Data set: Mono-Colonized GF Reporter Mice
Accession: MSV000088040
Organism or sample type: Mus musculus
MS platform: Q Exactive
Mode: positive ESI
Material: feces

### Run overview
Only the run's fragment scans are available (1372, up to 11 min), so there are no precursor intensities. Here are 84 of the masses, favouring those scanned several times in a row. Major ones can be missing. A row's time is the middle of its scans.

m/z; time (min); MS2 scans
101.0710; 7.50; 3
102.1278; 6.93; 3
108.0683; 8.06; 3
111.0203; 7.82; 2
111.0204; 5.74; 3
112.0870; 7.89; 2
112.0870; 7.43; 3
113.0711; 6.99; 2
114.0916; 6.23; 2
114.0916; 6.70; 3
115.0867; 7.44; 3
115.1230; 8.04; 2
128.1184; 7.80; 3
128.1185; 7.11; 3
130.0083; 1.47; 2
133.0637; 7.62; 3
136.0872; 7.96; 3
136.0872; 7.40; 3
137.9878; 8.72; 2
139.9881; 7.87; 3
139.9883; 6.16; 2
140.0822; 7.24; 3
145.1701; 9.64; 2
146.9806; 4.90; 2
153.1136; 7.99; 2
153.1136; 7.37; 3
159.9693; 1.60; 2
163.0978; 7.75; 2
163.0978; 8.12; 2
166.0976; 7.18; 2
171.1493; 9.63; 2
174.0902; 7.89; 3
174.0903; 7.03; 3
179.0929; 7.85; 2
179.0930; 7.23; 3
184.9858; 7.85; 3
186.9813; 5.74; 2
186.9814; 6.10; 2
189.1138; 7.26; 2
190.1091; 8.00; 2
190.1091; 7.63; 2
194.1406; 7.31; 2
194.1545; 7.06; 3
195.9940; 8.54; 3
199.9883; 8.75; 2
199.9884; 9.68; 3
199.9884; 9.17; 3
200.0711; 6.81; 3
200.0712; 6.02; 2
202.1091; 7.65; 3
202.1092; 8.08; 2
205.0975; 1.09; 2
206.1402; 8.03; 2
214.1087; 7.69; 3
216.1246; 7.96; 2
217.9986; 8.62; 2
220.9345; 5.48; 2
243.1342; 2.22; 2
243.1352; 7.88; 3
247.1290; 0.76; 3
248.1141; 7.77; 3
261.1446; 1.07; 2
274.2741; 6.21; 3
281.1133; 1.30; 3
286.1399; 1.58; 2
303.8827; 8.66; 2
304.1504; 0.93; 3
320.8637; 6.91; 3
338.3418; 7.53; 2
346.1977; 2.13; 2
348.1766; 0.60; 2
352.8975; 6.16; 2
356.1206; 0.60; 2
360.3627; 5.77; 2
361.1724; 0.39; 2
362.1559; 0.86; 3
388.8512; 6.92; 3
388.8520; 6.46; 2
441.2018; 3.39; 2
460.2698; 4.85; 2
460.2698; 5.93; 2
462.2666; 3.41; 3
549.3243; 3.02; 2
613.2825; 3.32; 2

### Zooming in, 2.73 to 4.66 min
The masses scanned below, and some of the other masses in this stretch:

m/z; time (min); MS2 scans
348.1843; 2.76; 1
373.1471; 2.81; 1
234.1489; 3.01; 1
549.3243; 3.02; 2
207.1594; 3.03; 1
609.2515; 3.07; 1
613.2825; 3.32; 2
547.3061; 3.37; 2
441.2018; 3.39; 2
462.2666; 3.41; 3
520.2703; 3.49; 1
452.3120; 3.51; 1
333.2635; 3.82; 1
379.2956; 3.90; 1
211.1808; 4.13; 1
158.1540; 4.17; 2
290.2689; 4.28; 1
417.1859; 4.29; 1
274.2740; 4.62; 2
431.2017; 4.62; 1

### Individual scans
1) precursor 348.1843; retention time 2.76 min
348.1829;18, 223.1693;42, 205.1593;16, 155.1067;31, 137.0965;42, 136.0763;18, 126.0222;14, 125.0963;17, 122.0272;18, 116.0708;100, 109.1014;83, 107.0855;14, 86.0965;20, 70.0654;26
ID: Ion formula probably C16H30NO5S+.
Assigned peaks: 70.0654 C4H8N+ | 86.0965 C5H12N+ | 107.0855 C8H11+ | 109.1014 C8H13+ | 116.0708 C5H10NO2+ | 122.0272 C3H8NO2S+ | 125.0963 C8H13O+ | 126.0222 C2H8NO3S+ | 136.0763 C8H10NO+ | 137.0965 C9H13O+ | 155.1067 C9H15O2+ (loss of C7H15NO3S) | 205.1593 C14H21O+ | 223.1693 C14H23O2+ (loss of C2H7NO3S) | 348.1829 precursor

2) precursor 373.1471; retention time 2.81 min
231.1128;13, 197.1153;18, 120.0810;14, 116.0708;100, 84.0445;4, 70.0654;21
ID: Losses from the precursor: C6H8O6 to 197.1153. Fragments with one fitting formula: 120.0810 C8H10N+, 116.0708 C5H10NO2+, 70.0654 C4H8N+. Possible markers: 70.0654 (proline immonium).

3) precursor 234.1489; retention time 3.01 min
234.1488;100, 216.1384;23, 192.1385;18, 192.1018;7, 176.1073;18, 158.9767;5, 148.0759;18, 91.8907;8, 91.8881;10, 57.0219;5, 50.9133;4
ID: Composition C14H20NO2+; not identified further. A better scan would help confirm this.
Assigned peaks: 148.0759 C9H10NO+ (loss of C5H10O) | 176.1073 C11H14NO+ (loss of C3H6O) | 192.1018 C11H14NO2+ (loss of C3H6) | 192.1385 C12H18NO+ (loss of C2H2O) | 216.1384 C14H18NO+ (loss of H2O) | 234.1488 precursor

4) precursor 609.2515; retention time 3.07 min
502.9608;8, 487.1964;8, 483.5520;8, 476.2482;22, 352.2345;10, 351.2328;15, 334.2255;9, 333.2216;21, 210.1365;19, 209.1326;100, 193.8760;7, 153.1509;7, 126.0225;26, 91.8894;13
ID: Ion formula probably C26H45N2O10S2+. A better scan would help confirm this.
Chance of each structure for C26H41NO10S2 [M+NH4]+: 0.07 CC(CCC(=O)NCCS(=O)(=O)O)C1CCC2C3C(=O)CC4CC(=O)CCC4(C)C3CC(OS(=O)(=O)O)C12C (in silico) | 0.03 CC(CCC(=O)NCCS(=O)(=O)O)C1CCC2C3C(OS(=O)(=O)O)CC4=CC(=O)CCC4(C)C3CC(O)C12C (in silico) | 0.90 something else
Assigned peaks: 126.0225 C2H8NO3S+ | 487.1964 C22H35N2O6S2+ (loss of C4H10O4)

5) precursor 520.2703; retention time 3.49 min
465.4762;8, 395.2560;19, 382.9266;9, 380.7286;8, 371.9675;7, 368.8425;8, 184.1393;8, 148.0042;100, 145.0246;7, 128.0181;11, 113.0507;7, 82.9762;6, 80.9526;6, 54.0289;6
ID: Ion formula probably C26H43NNaO6S+. Class: Steroids and steroid derivatives.
Assigned peaks: 148.0042 C2H7NNaO3S+ | 395.2560 C24H36NaO3+ (loss of C2H7NO3S)

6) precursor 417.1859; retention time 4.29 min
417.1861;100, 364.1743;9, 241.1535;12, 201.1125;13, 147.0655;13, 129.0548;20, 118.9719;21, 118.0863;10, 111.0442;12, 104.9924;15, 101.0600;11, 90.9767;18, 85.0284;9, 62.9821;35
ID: Losses from the precursor: C6H8O6 to 241.1535. Fragments with one fitting formula: 118.0863 C5H12NO2+, 101.0600 C5H9O2+, 85.0284 C4H5O2+.

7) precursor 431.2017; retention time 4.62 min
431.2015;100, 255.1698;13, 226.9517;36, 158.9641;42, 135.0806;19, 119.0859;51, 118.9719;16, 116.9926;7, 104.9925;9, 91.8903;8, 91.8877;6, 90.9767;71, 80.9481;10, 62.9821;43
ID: Losses from the precursor: C6H8O6 to 255.1698. Fragments with one fitting formula: 119.0859 C9H11+.

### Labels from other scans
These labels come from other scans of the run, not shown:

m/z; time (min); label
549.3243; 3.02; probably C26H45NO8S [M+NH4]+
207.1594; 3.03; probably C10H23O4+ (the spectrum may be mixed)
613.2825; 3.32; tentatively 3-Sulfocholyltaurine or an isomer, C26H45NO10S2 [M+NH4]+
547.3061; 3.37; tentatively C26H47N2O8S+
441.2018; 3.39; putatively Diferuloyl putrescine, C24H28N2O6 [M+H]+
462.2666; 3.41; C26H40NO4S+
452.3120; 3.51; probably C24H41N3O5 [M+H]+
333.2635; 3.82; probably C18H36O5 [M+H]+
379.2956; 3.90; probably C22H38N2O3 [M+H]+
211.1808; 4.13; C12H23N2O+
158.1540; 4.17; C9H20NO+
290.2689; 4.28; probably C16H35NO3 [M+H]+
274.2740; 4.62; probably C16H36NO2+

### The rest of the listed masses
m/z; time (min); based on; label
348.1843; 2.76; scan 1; tentatively C16H30NO5S+
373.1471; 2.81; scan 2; unlabelled
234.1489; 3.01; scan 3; probably C14H20NO2+
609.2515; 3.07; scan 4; tentatively C26H45N2O10S2+
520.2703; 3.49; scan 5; tentatively C26H43NNaO6S+
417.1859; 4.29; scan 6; unlabelled
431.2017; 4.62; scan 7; unlabelled